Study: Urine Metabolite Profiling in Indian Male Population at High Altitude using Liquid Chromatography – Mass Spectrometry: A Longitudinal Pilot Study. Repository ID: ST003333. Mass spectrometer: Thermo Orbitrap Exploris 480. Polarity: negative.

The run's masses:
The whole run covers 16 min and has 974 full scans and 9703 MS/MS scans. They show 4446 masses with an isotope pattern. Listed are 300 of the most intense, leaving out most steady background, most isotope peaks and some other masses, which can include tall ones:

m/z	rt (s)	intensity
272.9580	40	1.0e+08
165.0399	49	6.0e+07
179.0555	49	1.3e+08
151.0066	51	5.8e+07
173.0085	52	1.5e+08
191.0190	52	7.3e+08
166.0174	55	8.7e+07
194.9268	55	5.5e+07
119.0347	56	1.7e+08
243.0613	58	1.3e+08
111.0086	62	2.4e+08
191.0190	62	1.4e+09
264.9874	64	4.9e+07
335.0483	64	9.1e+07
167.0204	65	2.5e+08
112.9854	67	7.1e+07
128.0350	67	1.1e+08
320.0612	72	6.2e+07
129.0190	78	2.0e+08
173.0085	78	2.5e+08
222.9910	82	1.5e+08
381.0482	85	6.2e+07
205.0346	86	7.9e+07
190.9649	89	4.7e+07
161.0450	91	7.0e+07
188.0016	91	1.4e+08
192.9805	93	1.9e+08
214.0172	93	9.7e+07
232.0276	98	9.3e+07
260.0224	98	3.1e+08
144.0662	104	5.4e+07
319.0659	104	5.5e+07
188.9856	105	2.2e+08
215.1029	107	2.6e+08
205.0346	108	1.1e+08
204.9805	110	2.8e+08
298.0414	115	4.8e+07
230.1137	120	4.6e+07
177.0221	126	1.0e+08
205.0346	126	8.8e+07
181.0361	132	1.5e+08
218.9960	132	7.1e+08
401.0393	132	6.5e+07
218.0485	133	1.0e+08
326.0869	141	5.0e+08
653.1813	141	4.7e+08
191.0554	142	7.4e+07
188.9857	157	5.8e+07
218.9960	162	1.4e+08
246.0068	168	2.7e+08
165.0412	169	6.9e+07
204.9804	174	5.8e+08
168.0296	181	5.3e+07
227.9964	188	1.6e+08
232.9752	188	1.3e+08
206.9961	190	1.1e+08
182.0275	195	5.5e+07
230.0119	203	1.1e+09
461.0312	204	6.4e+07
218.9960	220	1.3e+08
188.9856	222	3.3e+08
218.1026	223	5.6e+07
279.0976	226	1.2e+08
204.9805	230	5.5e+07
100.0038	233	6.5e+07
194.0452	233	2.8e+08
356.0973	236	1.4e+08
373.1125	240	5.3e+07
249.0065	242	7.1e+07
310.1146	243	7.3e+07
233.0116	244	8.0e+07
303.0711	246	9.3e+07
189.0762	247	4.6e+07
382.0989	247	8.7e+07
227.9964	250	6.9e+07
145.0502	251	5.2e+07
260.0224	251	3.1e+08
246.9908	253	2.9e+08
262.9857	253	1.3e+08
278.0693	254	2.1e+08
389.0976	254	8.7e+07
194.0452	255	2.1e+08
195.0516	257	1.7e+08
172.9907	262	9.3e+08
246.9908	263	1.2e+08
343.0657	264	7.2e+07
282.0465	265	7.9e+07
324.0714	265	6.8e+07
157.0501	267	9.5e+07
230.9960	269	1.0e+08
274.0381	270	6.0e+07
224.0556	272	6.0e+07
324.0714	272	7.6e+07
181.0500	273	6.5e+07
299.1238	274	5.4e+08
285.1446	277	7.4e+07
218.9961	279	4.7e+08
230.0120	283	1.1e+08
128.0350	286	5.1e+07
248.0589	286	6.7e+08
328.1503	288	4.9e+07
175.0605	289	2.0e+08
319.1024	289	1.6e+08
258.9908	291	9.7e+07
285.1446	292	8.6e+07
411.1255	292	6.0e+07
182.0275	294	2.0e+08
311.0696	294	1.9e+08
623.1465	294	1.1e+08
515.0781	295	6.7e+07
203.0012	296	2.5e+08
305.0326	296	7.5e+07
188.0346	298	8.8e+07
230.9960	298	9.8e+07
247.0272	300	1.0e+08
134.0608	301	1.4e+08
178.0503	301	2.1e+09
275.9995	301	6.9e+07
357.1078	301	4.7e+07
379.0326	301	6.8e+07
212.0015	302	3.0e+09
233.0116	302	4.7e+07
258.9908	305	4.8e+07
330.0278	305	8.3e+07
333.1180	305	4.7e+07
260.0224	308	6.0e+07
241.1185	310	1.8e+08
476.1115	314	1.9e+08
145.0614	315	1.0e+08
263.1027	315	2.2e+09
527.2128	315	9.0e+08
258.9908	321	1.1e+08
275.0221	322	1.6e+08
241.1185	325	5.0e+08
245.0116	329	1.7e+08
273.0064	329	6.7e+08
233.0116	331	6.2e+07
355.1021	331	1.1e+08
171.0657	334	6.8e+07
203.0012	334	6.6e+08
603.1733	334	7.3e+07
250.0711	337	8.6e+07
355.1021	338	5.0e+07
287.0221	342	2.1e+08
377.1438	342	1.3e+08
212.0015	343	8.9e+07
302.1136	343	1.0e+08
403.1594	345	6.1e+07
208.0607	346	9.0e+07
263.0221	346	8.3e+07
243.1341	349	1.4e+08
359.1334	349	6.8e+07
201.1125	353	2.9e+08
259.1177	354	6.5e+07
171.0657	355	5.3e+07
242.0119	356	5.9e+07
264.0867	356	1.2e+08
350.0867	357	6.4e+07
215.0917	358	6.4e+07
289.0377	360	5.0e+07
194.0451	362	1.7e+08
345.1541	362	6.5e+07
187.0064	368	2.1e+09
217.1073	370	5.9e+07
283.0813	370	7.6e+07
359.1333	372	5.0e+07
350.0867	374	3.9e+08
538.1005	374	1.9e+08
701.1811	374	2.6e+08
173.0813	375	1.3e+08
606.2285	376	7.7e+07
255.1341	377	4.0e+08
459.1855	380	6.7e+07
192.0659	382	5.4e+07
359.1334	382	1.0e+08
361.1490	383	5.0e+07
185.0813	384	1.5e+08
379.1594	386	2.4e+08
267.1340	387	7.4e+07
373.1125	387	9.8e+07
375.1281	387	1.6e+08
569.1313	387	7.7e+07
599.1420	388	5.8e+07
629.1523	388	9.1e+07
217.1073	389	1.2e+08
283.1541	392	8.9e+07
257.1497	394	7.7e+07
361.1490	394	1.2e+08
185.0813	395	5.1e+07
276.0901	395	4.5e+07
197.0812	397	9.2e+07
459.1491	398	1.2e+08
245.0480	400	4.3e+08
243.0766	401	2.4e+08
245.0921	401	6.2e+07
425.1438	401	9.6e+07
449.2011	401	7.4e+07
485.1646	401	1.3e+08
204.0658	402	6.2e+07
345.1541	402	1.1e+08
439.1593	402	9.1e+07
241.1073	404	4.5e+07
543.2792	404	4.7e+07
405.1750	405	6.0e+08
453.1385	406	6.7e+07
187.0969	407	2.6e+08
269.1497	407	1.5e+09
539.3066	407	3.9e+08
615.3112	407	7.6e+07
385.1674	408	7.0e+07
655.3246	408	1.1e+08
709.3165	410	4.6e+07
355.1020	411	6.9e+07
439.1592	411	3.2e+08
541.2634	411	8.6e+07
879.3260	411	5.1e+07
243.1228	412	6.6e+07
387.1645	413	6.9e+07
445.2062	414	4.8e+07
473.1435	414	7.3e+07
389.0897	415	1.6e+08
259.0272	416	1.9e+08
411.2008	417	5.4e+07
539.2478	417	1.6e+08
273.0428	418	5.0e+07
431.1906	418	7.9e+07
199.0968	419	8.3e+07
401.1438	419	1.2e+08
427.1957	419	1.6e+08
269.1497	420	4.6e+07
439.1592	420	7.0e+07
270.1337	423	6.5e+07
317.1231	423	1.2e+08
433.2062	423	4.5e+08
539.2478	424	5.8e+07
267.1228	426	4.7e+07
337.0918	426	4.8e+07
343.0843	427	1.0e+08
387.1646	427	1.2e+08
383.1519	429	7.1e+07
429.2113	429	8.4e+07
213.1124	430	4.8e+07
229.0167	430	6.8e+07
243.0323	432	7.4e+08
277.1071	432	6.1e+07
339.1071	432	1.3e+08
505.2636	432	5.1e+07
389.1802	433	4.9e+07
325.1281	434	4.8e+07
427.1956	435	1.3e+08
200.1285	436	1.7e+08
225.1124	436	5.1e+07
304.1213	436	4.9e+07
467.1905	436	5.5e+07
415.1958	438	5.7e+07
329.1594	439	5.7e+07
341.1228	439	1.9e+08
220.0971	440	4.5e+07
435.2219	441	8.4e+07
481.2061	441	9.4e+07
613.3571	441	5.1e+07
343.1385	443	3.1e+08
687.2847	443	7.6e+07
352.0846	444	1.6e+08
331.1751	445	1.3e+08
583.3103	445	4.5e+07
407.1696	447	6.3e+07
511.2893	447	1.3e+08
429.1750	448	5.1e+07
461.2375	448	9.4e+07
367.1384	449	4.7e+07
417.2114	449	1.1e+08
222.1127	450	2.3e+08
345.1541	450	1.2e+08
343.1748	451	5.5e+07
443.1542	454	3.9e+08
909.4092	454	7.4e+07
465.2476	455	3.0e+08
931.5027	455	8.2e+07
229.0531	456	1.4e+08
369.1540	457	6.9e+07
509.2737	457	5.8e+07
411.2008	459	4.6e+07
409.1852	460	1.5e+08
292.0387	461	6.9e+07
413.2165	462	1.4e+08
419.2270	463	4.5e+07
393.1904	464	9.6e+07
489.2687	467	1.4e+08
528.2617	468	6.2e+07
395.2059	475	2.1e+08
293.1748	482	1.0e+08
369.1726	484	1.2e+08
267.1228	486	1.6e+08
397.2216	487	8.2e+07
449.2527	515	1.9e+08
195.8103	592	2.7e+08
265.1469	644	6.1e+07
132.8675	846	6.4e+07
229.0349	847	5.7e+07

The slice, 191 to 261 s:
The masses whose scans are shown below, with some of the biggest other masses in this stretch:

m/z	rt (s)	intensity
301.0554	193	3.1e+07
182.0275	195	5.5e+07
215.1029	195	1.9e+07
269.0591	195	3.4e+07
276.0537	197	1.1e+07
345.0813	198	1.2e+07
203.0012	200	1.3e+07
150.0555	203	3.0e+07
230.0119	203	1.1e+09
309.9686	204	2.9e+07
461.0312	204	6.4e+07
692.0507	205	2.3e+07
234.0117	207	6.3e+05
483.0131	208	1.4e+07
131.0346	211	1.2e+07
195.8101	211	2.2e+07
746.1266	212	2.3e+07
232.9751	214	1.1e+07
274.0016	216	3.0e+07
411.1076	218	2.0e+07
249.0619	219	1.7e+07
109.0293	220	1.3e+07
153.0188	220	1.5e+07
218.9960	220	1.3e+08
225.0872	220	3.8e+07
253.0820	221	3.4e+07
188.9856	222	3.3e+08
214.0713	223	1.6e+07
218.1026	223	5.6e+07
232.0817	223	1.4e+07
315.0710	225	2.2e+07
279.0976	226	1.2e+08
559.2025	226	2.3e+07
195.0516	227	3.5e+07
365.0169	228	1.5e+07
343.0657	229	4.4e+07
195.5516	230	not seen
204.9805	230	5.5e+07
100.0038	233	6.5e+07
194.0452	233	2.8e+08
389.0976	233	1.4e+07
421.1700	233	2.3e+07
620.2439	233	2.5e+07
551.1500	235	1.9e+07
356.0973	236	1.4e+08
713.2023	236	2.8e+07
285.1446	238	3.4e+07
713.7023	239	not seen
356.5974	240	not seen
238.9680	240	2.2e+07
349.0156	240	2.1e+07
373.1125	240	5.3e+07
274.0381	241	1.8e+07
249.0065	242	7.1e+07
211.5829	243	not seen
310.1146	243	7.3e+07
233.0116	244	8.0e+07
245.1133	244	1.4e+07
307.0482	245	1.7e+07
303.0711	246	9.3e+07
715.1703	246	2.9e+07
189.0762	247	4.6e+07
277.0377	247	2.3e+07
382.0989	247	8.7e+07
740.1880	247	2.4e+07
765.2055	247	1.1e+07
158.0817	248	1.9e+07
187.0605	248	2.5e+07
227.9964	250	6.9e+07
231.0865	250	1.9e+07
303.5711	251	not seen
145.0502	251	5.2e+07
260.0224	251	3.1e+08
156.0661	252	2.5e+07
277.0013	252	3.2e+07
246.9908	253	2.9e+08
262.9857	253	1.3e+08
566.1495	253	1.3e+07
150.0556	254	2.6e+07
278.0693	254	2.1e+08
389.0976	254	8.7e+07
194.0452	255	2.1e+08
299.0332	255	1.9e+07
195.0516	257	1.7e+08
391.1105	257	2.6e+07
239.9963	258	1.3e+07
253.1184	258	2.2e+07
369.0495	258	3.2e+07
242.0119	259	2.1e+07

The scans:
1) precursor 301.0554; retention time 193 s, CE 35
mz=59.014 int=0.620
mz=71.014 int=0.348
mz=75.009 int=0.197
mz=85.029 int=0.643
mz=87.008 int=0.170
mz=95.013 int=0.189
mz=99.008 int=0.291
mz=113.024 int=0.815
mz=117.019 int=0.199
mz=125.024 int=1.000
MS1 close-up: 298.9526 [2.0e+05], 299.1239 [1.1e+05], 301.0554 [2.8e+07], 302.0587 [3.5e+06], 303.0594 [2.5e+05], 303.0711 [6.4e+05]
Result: Ion C12H13O9-, likely [M-H]- of C12H14O9; structure open. Confidence 0.99. Class: Organooxygen compounds.
Peak assignments:
59.014 C2H3O2-
71.014 C3H3O2-
75.009 C2H3O3-
85.029 C4H5O2-
87.008 C3H3O3-
95.013 C5H3O2-
99.008 C4H3O3-
113.024 C5H5O3-
117.019 C4H5O4-
125.024 C6H5O3-
Chance of each structure for C12H14O9 [M-H]-:
11% O=C(O)C1OC(Oc2ccc(O)cc2O)C(O)C(O)C1O
8% O=C(O)C1OC(Oc2cc(O)cc(O)c2)C(O)C(O)C1O
3% Cc1occc(=O)c1OC1OC(C(=O)O)C(O)C(O)C1O (in silico)
78% not listed

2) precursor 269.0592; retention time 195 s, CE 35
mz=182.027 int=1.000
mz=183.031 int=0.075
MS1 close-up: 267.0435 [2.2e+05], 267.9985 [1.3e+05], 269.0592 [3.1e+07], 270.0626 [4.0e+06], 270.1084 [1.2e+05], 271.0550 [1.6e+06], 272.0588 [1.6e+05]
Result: Ion C11H13N2O4S-, likely [M-H]- of C11H14N2O4S; structure open. Confidence 0.99.
Peak assignments:
182.027 C8H8NO2S- (C3H5NO2 lost)
Chance of each structure for C11H14N2O4S [M-H]-:
46% 3-(Cystein-S-yl)paracetamol, CC(=O)Nc1ccc(O)c(SCC(N)C(=O)O)c1
3% CC(=O)Nc1ccc(O)cc1SCC(N)C(=O)O
51% not listed

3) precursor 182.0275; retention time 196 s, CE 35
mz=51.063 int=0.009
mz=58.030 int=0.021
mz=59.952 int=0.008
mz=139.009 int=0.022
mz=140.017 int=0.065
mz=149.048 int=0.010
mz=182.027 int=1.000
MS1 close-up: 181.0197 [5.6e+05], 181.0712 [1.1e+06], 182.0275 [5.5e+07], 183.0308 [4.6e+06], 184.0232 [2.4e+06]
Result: Elutes with scan 2, whose fragments include this mass, so it may be a piece broken off in the ion source. Going by this scan only: Ion formula C8H8NO2S-; adduct and structure open. Confidence 1.00.
Peak assignments:
58.030 C2H4NO-
139.009 C6H5NOS-•
140.017 C6H6NOS- (C2H2O lost)
149.048 C8H7NO2-•
182.027 C8H8NO2S- (precursor)

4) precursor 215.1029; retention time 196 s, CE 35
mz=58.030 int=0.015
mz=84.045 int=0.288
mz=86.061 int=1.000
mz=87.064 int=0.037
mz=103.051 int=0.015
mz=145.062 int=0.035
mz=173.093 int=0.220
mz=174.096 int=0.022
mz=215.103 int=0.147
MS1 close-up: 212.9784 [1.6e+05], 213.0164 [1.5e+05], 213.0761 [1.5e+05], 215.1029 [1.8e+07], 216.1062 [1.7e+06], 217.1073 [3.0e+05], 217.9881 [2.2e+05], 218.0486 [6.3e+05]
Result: Ion C9H15N2O4-, likely [M-H]- of C9H16N2O4; structure open. Confidence 1.00.
Peak assignments:
84.045 C4H6NO-
86.061 C4H8NO-
173.093 C7H13N2O3- (C2H2O lost)
215.103 C9H15N2O4- (precursor)

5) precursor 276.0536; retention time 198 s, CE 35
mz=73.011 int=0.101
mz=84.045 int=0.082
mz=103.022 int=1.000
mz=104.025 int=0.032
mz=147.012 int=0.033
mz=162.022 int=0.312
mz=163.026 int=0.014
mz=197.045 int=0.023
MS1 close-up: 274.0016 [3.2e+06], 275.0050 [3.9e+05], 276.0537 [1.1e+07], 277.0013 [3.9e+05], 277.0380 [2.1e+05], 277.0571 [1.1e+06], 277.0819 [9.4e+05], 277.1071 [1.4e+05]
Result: Ion C10H14NO6S-, likely [M-H]- of C10H15NO6S; structure open. Confidence 0.99.
Peak assignments:
73.011 C3H5S-
84.045 C4H6NO-
103.022 C4H7OS-
162.022 C5H8NO3S-
Chance of each structure for C10H15NO6S [M-H]-:
10% CC(=O)NC(CSC1CC(=O)OC1CO)C(=O)O
90% not listed

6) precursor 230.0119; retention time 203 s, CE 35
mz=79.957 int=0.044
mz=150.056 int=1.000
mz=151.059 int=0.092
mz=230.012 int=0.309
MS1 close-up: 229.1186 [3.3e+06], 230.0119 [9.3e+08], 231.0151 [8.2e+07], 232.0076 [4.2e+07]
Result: [M-H]- of C8H9NO5S, probably Paracetamol sulfate, CC(=O)Nc1ccc(OS(=O)(=O)O)cc1. Confidence 0.86.
Peak assignments:
150.056 C8H8NO2- (SO3 lost)
230.012 C8H8NO5S- (precursor)
Chance of each structure for C8H9NO5S [M-H]-:
86% Paracetamol sulfate, CC(=O)Nc1ccc(OS(=O)(=O)O)cc1
14% not listed

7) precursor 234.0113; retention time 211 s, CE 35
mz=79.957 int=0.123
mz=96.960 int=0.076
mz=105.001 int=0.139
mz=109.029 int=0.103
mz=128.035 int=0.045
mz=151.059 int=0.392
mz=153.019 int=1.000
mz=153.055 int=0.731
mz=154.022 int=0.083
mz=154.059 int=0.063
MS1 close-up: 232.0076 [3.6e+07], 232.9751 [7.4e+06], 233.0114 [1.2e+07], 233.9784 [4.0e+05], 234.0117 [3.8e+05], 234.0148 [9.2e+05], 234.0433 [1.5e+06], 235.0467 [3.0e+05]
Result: No confident match or formula. The spectrum may be mixed.

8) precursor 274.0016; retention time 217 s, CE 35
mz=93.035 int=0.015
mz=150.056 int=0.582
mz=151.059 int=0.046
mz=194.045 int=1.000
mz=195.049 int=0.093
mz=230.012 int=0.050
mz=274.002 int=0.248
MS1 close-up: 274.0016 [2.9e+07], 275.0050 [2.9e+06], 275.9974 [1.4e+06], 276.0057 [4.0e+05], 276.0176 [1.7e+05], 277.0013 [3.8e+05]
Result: Likely 4-Hydroxyhippuric acid sulfate, O=C(O)CNC(=O)c1cccc(OS(=O)(=O)O)c1 or a close isomer (C9H9NO7S, [M-H]-). Confidence 0.81.
Peak assignments:
150.056 C8H8NO2-
194.045 C9H8NO4- (SO3 lost)
230.012 C8H8NO5S- (CO2 lost)
274.002 C9H8NO7S- (precursor)
Chance of each structure for C9H9NO7S [M-H]-:
47% 4-Hydroxyhippuric acid sulfate, O=C(O)CNC(=O)c1cccc(OS(=O)(=O)O)c1
53% not listed

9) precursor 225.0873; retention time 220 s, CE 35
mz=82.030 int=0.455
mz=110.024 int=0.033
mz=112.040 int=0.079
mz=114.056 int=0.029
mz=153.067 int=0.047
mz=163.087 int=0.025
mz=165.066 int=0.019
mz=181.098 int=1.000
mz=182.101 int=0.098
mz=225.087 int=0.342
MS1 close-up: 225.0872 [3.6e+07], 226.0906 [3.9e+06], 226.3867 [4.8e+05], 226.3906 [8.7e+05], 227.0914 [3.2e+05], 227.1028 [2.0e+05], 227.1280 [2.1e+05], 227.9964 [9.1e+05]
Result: Likely PyroGlu-Pro, O=C1CCC(C(=O)N2CCCC2C(=O)O)N1 or a close isomer (C10H14N2O4, [M-H]-). Confidence 0.85.
Peak assignments:
82.030 C4H4NO-
112.040 C5H6NO2-
153.067 C7H9N2O2- (C3H4O2 lost)
181.098 C9H13N2O2- (CO2 lost)
225.087 C10H13N2O4- (precursor)

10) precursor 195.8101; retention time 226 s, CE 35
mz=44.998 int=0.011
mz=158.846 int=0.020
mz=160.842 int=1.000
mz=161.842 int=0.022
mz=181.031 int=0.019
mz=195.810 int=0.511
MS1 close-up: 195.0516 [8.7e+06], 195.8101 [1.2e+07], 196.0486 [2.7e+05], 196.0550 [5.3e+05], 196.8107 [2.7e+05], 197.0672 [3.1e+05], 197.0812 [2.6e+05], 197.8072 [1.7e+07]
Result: Reads as inorganic or metal-containing ion. Confidence 0.80.

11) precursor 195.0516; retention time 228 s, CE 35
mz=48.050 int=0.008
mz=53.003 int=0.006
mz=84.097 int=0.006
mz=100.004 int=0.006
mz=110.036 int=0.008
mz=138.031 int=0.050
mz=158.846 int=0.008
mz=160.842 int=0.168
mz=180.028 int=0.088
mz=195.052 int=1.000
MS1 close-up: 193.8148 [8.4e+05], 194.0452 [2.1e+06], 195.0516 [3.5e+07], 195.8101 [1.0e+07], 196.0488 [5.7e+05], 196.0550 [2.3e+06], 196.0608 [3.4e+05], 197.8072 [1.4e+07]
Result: Ion C7H7N4O3-, likely [M-H]- of C7H8N4O3; structure open.

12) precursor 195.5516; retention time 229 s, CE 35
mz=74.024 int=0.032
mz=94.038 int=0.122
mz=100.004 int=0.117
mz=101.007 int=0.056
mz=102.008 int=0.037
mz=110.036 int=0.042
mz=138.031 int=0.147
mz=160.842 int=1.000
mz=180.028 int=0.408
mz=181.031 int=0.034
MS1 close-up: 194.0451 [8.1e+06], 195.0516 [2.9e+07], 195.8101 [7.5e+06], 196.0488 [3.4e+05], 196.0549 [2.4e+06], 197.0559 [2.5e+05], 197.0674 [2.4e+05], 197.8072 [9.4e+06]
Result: Unassigned.

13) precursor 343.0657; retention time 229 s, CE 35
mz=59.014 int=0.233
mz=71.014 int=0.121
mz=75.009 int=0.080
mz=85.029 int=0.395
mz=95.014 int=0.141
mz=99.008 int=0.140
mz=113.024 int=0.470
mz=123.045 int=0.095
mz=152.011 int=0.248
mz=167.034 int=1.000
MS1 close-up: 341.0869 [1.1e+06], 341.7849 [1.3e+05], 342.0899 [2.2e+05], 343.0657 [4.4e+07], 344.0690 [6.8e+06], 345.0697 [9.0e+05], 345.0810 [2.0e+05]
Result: Tentatively Vanillic acid glucuronide, COc1cc(C(=O)OC2OC(C(=O)O)C(O)C(O)C2O)ccc1O or a related isomer (C14H16O10, [M-H]-). Confidence 0.52.
Peak assignments:
59.014 C2H3O2-
71.014 C3H3O2-
75.009 C2H3O3-
85.029 C4H5O2-
95.014 C5H3O2-
99.008 C4H3O3-
113.024 C5H5O3-
123.045 C7H7O2-
152.011 C7H4O4-•
167.034 C8H7O4-

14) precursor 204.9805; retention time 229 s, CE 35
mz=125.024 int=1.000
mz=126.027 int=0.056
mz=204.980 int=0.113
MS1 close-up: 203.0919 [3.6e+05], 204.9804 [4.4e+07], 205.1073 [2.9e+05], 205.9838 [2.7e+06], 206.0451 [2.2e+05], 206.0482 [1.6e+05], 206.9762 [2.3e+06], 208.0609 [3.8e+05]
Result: Ion C6H5O6S-, likely [M-H]- of C6H6O6S; structure open. Confidence 0.99.
Peak assignments:
125.024 C6H5O3- (SO3 lost)
204.980 C6H5O6S- (precursor)
Chance of each structure for C6H6O6S [M-H]-:
6% Pyrogallol-2-O-sulfate, O=S(=O)(O)Oc1c(O)cccc1O
6% 4-hydroxycatechol sulfate, O=S(=O)(O)Oc1cc(O)ccc1O
4% Pyrogallol-1-O-sulphate, O=S(=O)(O)Oc1cccc(O)c1O
4% (3,4-dihydroxyphenyl) hydrogen sulfate, O=S(=O)(O)Oc1ccc(O)c(O)c1 (in silico)
80% not listed

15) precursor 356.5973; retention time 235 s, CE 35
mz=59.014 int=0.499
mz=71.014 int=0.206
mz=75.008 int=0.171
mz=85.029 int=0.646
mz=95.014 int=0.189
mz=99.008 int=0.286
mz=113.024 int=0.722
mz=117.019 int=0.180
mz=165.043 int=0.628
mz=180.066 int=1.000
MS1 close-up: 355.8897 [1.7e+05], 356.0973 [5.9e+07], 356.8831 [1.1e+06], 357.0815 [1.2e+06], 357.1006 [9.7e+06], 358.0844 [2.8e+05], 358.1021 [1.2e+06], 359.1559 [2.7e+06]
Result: Small ions: 117.019 C4H5O4-, 113.024 C5H5O3-, 99.008 C4H3O3-, 95.014 C5H3O2-, 85.029 C4H5O2-, 75.008 C2H3O3-, 71.014 C3H3O2-, 59.014 C2H3O2-. Possible markers: 113.024 (hexuronic acid or hexose fragment).

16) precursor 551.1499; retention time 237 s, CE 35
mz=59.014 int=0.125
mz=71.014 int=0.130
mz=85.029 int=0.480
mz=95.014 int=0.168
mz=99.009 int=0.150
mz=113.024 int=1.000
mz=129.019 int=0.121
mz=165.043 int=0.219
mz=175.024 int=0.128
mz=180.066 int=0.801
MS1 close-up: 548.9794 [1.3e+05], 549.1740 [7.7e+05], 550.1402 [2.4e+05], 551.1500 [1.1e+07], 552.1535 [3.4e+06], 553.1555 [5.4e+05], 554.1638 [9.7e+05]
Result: Ion C24H27N2O13-, likely [M-H]- of C24H28N2O13; structure open. Confidence 0.83.
Peak assignments:
59.014 C2H3O2-
71.014 C3H3O2-
85.029 C4H5O2-
95.014 C5H3O2-
99.009 C4H3O3-
113.024 C5H5O3-
129.019 C5H5O4-
165.043 C8H7NO3-•
175.024 C6H7O6-
180.066 C9H10NO3-

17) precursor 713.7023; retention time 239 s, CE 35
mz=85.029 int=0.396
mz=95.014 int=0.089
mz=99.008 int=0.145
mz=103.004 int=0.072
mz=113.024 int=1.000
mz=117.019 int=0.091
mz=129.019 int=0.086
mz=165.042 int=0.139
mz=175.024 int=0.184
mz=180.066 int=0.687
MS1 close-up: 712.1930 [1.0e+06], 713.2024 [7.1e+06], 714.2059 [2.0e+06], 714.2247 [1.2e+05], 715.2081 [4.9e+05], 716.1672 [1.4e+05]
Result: Small ions: 129.019 C5H5O4-, 117.019 C4H5O4-, 113.024 C5H5O3-, 103.004 C3H3O4-, 99.008 C4H3O3-, 95.014 C5H3O2-, 85.029 C4H5O2-. Possible markers: 113.024 (hexuronic acid or hexose fragment).

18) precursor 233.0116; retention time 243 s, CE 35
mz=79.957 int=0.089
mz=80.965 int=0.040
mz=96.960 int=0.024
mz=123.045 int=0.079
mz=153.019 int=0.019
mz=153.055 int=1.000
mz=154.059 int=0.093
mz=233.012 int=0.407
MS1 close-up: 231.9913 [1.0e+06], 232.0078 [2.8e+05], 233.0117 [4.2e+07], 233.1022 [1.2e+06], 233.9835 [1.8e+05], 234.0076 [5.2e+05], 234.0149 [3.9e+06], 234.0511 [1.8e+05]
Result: Ion C8H9O6S-, likely [M-H]- of C8H10O6S; structure open. Confidence 1.00.
Peak assignments:
80.965 HO3S-
123.045 C7H7O2-
153.055 C8H9O3- (SO3 lost)
233.012 C8H9O6S- (precursor)
Chance of each structure for C8H10O6S [M-H]-:
9% Hydroxy Tyrosol 4-Sulfate, O=S(=O)(O)Oc1ccc(CCO)cc1O
6% Hydroxytyrosol 3'-sulfate, O=S(=O)(O)Oc1cc(CCO)ccc1O
85% not listed

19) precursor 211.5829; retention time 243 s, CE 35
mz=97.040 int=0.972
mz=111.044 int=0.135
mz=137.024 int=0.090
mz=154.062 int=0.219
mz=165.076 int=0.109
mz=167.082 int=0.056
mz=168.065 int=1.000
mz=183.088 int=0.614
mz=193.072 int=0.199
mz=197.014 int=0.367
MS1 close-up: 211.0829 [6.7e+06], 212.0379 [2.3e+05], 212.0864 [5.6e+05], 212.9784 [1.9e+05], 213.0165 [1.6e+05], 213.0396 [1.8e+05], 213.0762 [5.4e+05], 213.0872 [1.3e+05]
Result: Unknown.

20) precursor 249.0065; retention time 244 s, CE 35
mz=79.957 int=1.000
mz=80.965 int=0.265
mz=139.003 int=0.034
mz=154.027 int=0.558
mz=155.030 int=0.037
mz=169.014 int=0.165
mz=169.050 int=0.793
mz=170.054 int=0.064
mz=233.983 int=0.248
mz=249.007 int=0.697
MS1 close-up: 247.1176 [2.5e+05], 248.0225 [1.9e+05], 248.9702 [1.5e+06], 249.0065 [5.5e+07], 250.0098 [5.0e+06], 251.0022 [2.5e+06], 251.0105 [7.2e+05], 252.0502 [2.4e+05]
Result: Ion C8H9O7S-, likely [M-H]- of C8H10O7S; structure open. Confidence 1.00.
Peak assignments:
80.965 HO3S-
154.027 C7H6O4-•
169.014 C7H5O5- (CH4O2S lost)
169.050 C8H9O4- (SO3 lost)
233.983 C7H6O7S-•
249.007 C8H9O7S- (precursor)
Chance of each structure for C8H10O7S [M-H]-:
6% COc1cc(O)cc(OC)c1OS(=O)(=O)O (in silico)
6% COc1cc(OS(=O)(=O)O)cc(OC)c1O (in silico)
88% not listed

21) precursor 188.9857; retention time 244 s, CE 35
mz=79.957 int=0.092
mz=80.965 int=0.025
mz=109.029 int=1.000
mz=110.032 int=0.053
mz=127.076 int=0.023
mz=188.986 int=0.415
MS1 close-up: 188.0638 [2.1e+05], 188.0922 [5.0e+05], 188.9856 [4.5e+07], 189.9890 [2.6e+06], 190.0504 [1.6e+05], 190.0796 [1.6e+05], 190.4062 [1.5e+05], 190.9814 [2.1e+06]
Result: Ion C6H5O5S-, likely [M-H]- of C6H6O5S; structure open. Confidence 1.00.
Peak assignments:
109.029 C6H5O2- (SO3 lost)
188.986 C6H5O5S- (precursor)
Chance of each structure for C6H6O5S [M-H]-:
27% Pyrocatechol sulfate, O=S(=O)(O)Oc1ccccc1O
5% Quinol sulfate, O=S(=O)(O)Oc1ccc(O)cc1
68% not listed

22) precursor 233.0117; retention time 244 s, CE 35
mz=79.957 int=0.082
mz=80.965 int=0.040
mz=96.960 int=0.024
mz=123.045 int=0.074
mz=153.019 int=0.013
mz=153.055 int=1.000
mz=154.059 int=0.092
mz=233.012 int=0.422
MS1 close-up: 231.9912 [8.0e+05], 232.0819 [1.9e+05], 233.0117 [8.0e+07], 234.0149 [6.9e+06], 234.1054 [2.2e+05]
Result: Ion C8H9O6S-, likely [M-H]- of C8H10O6S; structure open. Confidence 1.00.
Peak assignments:
123.045 C7H7O2-
153.055 C8H9O3- (SO3 lost)
233.012 C8H9O6S- (precursor)
Chance of each structure for C8H10O6S [M-H]-:
9% Hydroxy Tyrosol 4-Sulfate, O=S(=O)(O)Oc1ccc(CCO)cc1O
6% Hydroxytyrosol 3'-sulfate, O=S(=O)(O)Oc1cc(CCO)ccc1O
85% not listed

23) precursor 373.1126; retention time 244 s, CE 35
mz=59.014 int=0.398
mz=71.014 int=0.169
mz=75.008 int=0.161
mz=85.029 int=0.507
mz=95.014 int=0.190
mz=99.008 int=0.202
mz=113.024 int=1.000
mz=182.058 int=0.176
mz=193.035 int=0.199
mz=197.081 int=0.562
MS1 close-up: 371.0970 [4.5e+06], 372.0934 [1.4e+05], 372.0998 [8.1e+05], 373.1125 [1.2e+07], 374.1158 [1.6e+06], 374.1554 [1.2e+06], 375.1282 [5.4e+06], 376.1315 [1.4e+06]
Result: Ion C16H21O10-, likely [M-H]- of C16H22O10; structure open. Confidence 0.98. Class: Organooxygen compounds.
Peak assignments:
59.014 C2H3O2-
71.014 C3H3O2-
75.008 C2H3O3-
85.029 C4H5O2-
95.014 C5H3O2-
99.008 C4H3O3-
113.024 C5H5O3-
182.058 C9H10O4-•
193.035 C6H9O7-
197.081 C10H13O4-

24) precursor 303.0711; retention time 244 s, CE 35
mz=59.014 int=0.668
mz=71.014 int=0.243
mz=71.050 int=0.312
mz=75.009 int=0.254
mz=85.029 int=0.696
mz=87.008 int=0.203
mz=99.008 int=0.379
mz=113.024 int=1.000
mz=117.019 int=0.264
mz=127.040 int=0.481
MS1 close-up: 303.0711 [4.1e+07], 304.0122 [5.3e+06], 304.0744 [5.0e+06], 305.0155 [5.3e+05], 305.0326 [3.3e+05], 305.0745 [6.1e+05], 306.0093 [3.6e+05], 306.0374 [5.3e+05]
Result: Ion C12H15O9-, likely [M-H]- of C12H16O9; structure open. Confidence 0.99.
Peak assignments:
59.014 C2H3O2-
71.014 C3H3O2-
71.050 C4H7O-
75.009 C2H3O3-
85.029 C4H5O2-
87.008 C3H3O3-
99.008 C4H3O3-
113.024 C5H5O3-
117.019 C4H5O4-
127.040 C6H7O3-
Chance of each structure for C12H16O9 [M-H]-:
16% CC1=C(OC2OC(C(=O)O)C(O)C(O)C2O)C(=O)C(C)O1 (in silico)
84% not listed

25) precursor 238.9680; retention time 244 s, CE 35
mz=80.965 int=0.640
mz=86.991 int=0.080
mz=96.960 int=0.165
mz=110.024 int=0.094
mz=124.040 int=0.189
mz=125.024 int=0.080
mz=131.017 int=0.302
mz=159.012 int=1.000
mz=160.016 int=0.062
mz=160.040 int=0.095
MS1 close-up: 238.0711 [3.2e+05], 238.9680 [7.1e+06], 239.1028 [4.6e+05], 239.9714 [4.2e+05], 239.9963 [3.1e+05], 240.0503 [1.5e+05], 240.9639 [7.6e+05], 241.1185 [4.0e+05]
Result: Ion C6H7O6S2-, likely [M-H]- of C6H8O6S2; structure open. Confidence 0.95.
Peak assignments:
80.965 HO3S-
86.991 C3H3OS-
96.960 HO4S-
125.024 C6H5O3-
131.017 C5H7O2S-
159.012 C6H7O3S- (SO3 lost)

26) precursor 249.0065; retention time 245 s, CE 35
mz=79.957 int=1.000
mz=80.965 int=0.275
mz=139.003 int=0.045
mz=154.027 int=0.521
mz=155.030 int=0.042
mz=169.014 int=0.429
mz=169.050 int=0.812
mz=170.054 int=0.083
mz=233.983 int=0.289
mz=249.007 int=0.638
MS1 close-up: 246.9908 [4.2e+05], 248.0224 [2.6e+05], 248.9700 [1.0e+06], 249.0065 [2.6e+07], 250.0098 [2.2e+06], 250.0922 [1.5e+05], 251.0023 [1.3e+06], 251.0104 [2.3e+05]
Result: Ion C8H9O7S-, likely [M-H]- of C8H10O7S; structure open. Confidence 1.00.
Peak assignments:
80.965 HO3S-
154.027 C7H6O4-•
169.014 C7H5O5- (CH4O2S lost)
169.050 C8H9O4- (SO3 lost)
233.983 C7H6O7S-•
249.007 C8H9O7S- (precursor)
Chance of each structure for C8H10O7S [M-H]-:
6% COc1cc(O)cc(OC)c1OS(=O)(=O)O (in silico)
6% COc1cc(OS(=O)(=O)O)cc(OC)c1O (in silico)
88% not listed

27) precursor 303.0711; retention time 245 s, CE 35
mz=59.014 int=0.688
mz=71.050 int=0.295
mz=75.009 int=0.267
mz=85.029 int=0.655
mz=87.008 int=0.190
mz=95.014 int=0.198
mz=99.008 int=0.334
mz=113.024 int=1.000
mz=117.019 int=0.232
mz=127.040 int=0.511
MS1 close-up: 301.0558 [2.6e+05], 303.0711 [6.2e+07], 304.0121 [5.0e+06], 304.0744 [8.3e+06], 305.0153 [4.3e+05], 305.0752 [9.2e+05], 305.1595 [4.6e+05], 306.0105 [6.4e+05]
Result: Ion C12H15O9-, likely [M-H]- of C12H16O9; structure open. Confidence 0.99.
Peak assignments:
59.014 C2H3O2-
71.050 C4H7O-
75.009 C2H3O3-
85.029 C4H5O2-
87.008 C3H3O3-
95.014 C5H3O2-
99.008 C4H3O3-
113.024 C5H5O3-
117.019 C4H5O4-
127.040 C6H7O3-
Chance of each structure for C12H16O9 [M-H]-:
16% CC1=C(OC2OC(C(=O)O)C(O)C(O)C2O)C(=O)C(C)O1 (in silico)
84% not listed

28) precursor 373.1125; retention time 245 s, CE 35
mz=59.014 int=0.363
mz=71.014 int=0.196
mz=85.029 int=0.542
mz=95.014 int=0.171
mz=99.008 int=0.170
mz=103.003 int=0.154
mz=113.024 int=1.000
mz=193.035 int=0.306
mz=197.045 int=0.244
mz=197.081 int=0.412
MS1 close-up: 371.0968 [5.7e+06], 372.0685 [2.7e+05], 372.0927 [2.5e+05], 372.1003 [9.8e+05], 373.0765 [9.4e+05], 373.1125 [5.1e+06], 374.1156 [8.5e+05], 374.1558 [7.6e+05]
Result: Ion C16H21O10-, likely [M-H]- of C16H22O10; structure open. Confidence 0.96. Class: Organooxygen compounds.
Peak assignments:
59.014 C2H3O2-
71.014 C3H3O2-
85.029 C4H5O2-
95.014 C5H3O2-
99.008 C4H3O3-
103.003 C3H3O4-
113.024 C5H5O3-
193.035 C6H9O7-
197.045 C9H9O5-
197.081 C10H13O4-

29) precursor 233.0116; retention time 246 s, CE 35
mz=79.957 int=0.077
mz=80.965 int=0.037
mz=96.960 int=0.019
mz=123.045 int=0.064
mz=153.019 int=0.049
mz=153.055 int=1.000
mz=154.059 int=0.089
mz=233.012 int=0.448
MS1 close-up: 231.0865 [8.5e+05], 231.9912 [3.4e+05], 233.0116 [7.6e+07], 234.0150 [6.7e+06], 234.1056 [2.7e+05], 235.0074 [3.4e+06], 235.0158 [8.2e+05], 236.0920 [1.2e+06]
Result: Ion C8H9O6S-, likely [M-H]- of C8H10O6S; structure open. Confidence 1.00.
Peak assignments:
123.045 C7H7O2-
153.019 C7H5O4- (CH4O2S lost)
153.055 C8H9O3- (SO3 lost)
233.012 C8H9O6S- (precursor)
Chance of each structure for C8H10O6S [M-H]-:
9% Hydroxy Tyrosol 4-Sulfate, O=S(=O)(O)Oc1ccc(CCO)cc1O
6% Hydroxytyrosol 3'-sulfate, O=S(=O)(O)Oc1cc(CCO)ccc1O
85% not listed

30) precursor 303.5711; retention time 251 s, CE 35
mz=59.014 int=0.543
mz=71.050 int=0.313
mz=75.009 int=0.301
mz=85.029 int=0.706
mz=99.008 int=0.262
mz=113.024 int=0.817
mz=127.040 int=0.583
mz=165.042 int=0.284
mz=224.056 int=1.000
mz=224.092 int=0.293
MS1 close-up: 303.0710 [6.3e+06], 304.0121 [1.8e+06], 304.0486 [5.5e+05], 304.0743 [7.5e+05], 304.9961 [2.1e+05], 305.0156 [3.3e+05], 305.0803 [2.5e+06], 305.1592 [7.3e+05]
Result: Small ions: 99.008 C4H3O3-, 85.029 C4H5O2-, 75.009 C2H3O3-, 71.050 C4H7O-, 59.014 C2H3O2-.

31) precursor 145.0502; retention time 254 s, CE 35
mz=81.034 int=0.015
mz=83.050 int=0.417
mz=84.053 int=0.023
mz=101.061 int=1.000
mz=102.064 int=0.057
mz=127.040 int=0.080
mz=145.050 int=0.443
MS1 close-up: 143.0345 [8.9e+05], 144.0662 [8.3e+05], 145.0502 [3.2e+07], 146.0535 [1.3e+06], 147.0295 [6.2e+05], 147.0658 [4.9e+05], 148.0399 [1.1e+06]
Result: Ion formula C6H9O4-; adduct and structure open. Confidence 1.00. Class: Fatty Acyls.
Peak assignments:
83.050 C5H7O- (CH2O3 lost)
101.061 C5H9O2- (CO2 lost)
127.040 C6H7O3- (H2O lost)
145.050 C6H9O4- (precursor)

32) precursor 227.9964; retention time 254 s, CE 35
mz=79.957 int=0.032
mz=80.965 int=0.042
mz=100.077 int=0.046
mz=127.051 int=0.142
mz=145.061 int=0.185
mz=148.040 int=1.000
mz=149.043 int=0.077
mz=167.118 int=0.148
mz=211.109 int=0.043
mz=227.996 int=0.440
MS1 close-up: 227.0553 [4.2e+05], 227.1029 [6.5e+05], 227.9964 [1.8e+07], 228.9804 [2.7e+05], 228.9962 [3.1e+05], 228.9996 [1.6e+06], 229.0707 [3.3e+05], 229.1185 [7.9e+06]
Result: Ion C8H6NO5S-, likely [M-H]- of C8H7NO5S; structure open. Confidence 1.00.
Peak assignments:
80.965 HO3S-
148.040 C8H6NO2- (SO3 lost)
227.996 C8H6NO5S- (precursor)
Chance of each structure for C8H7NO5S [M-H]-:
7% (5-hydroxy-1H-indol-6-yl) hydrogen sulfate, O=S(=O)(O)Oc1cc2[nH]ccc2cc1O
5% 5,6-dihydroxyindole-1-sulfonic acid, O=S(=O)(O)n1ccc2cc(O)c(O)cc21
3% O=S(=O)(O)Oc1cc2cc[nH]c2cc1O (in silico)
85% not listed

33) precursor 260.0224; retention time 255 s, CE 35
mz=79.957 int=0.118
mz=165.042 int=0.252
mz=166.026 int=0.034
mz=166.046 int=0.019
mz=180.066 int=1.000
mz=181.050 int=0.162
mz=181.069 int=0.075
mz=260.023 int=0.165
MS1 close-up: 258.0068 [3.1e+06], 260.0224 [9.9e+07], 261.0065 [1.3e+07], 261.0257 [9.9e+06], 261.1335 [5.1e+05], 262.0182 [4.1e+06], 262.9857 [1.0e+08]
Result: Ion C9H10NO6S-, likely [M-H]- of C9H11NO6S; structure open. Confidence 0.99.
Peak assignments:
165.042 C8H7NO3-•
180.066 C9H10NO3- (SO3 lost)
181.050 C9H9O4- (HNO2S lost)
260.023 C9H10NO6S- (precursor)

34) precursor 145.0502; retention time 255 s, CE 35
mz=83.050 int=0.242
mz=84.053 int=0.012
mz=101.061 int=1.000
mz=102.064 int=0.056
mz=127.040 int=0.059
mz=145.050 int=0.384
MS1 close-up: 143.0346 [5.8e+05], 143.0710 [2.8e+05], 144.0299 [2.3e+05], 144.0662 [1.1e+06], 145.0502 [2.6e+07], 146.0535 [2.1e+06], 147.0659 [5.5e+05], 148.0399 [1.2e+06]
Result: Ion formula C6H9O4-; adduct and structure open. Confidence 1.00.
Peak assignments:
83.050 C5H7O- (CH2O3 lost)
101.061 C5H9O2- (CO2 lost)
127.040 C6H7O3- (H2O lost)
145.050 C6H9O4- (precursor)

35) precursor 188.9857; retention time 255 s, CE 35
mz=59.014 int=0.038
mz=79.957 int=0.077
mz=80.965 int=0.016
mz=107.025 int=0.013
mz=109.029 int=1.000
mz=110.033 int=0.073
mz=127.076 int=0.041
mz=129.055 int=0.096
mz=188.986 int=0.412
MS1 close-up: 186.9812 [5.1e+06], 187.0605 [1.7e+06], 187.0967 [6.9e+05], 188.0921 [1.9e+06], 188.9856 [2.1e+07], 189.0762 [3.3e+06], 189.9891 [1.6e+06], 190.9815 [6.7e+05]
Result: Ion C6H5O5S-, likely [M-H]- of C6H6O5S; structure open. Confidence 0.99.
Peak assignments:
109.029 C6H5O2- (SO3 lost)
188.986 C6H5O5S- (precursor)
Chance of each structure for C6H6O5S [M-H]-:
7% Pyrocatechol sulfate, O=S(=O)(O)Oc1ccccc1O
7% resorcinol sulfate, O=S(=O)(O)Oc1cccc(O)c1
4% Quinol sulfate, O=S(=O)(O)Oc1ccc(O)cc1
82% not listed

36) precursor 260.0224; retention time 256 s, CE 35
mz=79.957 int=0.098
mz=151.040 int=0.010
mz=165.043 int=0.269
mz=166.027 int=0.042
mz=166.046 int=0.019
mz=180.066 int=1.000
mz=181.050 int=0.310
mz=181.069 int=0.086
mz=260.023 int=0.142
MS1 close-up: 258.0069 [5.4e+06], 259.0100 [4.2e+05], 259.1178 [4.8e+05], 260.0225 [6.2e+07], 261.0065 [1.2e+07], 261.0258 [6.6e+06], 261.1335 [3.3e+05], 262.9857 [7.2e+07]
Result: Ion C9H10NO6S-, likely [M-H]- of C9H11NO6S; structure open. Confidence 0.99.
Peak assignments:
165.043 C8H7NO3-•
180.066 C9H10NO3- (SO3 lost)
181.050 C9H9O4- (HNO2S lost)
260.023 C9H10NO6S- (precursor)

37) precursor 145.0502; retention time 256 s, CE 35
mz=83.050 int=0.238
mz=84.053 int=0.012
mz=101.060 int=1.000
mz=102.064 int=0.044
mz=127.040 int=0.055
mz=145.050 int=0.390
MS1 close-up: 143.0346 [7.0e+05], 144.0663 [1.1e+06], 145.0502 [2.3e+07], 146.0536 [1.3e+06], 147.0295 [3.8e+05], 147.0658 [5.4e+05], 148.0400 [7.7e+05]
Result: Ion formula C6H9O4-; adduct and structure open. Confidence 1.00.
Peak assignments:
83.050 C5H7O- (CH2O3 lost)
101.060 C5H9O2- (CO2 lost)
127.040 C6H7O3- (H2O lost)
145.050 C6H9O4- (precursor)

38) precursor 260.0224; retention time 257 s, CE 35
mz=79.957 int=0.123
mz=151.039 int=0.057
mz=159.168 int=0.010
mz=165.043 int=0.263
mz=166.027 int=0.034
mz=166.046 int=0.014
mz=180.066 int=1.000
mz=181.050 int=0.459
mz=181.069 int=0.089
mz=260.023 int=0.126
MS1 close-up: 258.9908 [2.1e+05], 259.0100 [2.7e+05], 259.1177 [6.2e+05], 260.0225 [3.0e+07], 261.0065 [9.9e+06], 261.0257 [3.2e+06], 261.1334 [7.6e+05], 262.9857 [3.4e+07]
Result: Ion C9H10NO6S-, likely [M-H]- of C9H11NO6S; structure open. Confidence 0.99.
Peak assignments:
151.039 C8H7O3-
165.043 C8H7NO3-•
180.066 C9H10NO3- (SO3 lost)
181.050 C9H9O4- (HNO2S lost)
260.023 C9H10NO6S- (precursor)

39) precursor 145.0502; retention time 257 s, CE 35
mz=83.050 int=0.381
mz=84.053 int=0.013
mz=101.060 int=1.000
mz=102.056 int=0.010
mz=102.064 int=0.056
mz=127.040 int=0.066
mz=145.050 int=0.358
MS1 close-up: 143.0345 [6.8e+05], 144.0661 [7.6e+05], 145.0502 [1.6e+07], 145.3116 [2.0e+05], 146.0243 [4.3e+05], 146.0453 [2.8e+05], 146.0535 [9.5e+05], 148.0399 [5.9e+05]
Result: Ion formula C6H9O4-; adduct and structure open. Confidence 1.00. Class: Fatty Acyls.
Peak assignments:
83.050 C5H7O- (CH2O3 lost)
101.060 C5H9O2- (CO2 lost)
127.040 C6H7O3- (H2O lost)
145.050 C6H9O4- (precursor)

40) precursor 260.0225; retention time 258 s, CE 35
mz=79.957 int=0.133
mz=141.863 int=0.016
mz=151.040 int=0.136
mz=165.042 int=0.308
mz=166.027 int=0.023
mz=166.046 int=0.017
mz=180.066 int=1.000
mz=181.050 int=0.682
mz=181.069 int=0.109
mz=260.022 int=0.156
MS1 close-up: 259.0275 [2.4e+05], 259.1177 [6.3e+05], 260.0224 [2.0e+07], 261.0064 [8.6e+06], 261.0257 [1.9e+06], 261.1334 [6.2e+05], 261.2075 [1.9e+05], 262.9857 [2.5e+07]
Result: Ion C9H10NO6S-, likely [M-H]- of C9H11NO6S; structure open. Confidence 0.82.
Peak assignments:
151.040 C8H7O3-
165.042 C8H7NO3-•
180.066 C9H10NO3- (SO3 lost)
181.050 C9H9O4- (HNO2S lost)
260.022 C9H10NO6S- (precursor)

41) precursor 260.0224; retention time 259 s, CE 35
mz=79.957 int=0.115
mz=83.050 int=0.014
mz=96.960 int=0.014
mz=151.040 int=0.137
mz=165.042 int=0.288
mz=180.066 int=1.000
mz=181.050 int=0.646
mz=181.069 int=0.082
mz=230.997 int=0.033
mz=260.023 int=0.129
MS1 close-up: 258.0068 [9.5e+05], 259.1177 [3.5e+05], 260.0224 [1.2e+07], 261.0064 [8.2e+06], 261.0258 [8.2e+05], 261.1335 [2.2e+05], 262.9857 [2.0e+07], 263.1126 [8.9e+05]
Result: Ion C9H10NO6S-, likely [M-H]- of C9H11NO6S; structure open. Confidence 0.94.
Peak assignments:
151.040 C8H7O3-
165.042 C8H7NO3-•
180.066 C9H10NO3- (SO3 lost)
181.050 C9H9O4- (HNO2S lost)
260.023 C9H10NO6S- (precursor)
Chance of each structure for C9H11NO6S [M-H]-:
16% CC(O)C(=O)Nc1ccccc1OS(=O)(=O)O (in silico)
14% tyrosine O-sulfate, NC(Cc1ccc(OS(=O)(=O)O)cc1)C(=O)O
70% not listed

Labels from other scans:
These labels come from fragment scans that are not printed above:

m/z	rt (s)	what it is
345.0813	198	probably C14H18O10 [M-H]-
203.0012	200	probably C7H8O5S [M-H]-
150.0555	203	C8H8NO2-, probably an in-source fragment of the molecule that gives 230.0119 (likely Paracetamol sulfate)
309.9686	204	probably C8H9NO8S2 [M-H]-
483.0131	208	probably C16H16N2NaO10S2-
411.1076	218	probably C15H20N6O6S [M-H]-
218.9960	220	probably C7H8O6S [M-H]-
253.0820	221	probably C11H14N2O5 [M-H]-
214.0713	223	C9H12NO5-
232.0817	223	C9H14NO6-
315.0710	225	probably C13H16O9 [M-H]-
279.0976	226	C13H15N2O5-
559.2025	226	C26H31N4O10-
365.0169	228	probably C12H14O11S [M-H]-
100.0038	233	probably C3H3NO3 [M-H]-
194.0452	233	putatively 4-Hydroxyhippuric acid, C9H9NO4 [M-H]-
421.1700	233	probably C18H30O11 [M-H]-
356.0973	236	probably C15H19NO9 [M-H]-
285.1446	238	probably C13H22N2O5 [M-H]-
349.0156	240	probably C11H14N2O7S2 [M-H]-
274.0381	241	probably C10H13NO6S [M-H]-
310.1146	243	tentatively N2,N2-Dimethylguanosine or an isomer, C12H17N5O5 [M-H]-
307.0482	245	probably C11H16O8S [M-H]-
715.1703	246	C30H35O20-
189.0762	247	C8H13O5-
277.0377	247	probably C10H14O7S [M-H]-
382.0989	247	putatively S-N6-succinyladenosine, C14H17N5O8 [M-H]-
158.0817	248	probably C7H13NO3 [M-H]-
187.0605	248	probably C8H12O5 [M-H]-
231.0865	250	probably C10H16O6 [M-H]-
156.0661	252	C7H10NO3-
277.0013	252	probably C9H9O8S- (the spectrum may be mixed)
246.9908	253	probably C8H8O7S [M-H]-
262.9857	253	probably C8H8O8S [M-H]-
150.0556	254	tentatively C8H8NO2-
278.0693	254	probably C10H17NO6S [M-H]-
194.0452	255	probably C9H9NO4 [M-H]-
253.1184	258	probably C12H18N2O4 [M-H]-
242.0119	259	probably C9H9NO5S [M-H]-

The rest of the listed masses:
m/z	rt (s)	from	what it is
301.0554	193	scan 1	probably C12H14O9 [M-H]-
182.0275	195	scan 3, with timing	C8H8NO2S-, probably an in-source fragment of the molecule that gives 269.0591 (C11H14N2O4S)
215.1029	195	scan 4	probably C9H16N2O4 [M-H]-
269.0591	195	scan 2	probably C11H14N2O4S [M-H]-
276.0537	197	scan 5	probably C10H15NO6S [M-H]-
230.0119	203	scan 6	likely Paracetamol sulfate, C8H9NO5S [M-H]-
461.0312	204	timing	probably [2M-H]- of the molecule that gives 230.0119 (likely Paracetamol sulfate)
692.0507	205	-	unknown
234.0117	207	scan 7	unknown
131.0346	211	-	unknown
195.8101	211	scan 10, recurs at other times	probably an inorganic or metal-containing ion (perhaps background, or a peak's tail)
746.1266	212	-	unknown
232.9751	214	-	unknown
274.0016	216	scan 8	likely 4-Hydroxyhippuric acid sulfate or an isomer, C9H9NO7S [M-H]-
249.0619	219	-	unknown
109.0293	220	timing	probably an in-source fragment of the molecule that gives 188.9856 (C6H6O5S)
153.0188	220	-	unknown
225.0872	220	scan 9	likely PyroGlu-Pro or an isomer, C10H14N2O4 [M-H]-
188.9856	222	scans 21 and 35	probably C6H6O5S [M-H]-
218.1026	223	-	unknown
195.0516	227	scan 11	probably C7H8N4O3 [M-H]-
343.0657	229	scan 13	tentatively Vanillic acid glucuronide or an isomer, C14H16O10 [M-H]-
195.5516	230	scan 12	unknown
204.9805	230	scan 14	probably C6H6O6S [M-H]-
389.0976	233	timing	probably [2M-H]- of the molecule that gives 194.0452 (putatively 4-Hydroxyhippuric acid)
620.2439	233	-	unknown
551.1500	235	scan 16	probably C24H28N2O13 [M-H]-
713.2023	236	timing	probably [2M-H]- of the molecule that gives 356.0973 (C15H19NO9)
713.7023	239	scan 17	unknown
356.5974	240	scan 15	unknown
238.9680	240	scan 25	probably C6H8O6S2 [M-H]-
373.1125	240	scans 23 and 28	probably C16H22O10 [M-H]-
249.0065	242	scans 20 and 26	probably C8H10O7S [M-H]-
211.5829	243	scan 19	unknown
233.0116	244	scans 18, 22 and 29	probably C8H10O6S [M-H]-
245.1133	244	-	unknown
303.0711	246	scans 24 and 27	probably C12H16O9 [M-H]-
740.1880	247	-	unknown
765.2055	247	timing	probably [2M-H]- of the molecule that gives 382.0989 (putatively S-N6-succinyladenosine)
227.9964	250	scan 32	probably C8H7NO5S [M-H]-
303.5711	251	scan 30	unknown
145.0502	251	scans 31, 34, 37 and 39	C6H9O4-
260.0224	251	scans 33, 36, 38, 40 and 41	probably C9H11NO6S [M-H]-
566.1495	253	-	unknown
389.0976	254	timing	probably [2M-H]- of the molecule that gives 194.0452 (C9H9NO4)
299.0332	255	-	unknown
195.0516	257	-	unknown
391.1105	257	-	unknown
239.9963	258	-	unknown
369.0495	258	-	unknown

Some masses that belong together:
- At 195 s, 2 masses probably come from one molecule, C11H14N2O4S: 269.0591 [M-H]- and 182.0275 fragment.
- At 203 s, 3 masses probably come from one molecule, likely Paracetamol sulfate (C8H9NO5S): 230.0119 [M-H]-, 461.0312 [2M-H]- and 150.0555 fragment.
- At 222 s, 2 masses probably come from one molecule, C6H6O5S: 188.9856 [M-H]- and 109.0293 fragment.
- At 233 s, 2 masses probably come from one molecule, putatively 4-Hydroxyhippuric acid (C9H9NO4): 194.0452 [M-H]- and 389.0976 [2M-H]-.
- At 236 s, 2 masses probably come from one molecule, C15H19NO9: 356.0973 [M-H]- and 713.2023 [2M-H]-.
- At 247 s, 2 masses probably come from one molecule, putatively S-N6-succinyladenosine (C14H17N5O8): 382.0989 [M-H]- and 765.2055 [2M-H]-.
- At 255 s, 2 masses probably come from one molecule, C9H9NO4: 194.0452 [M-H]- and 389.0976 [2M-H]-.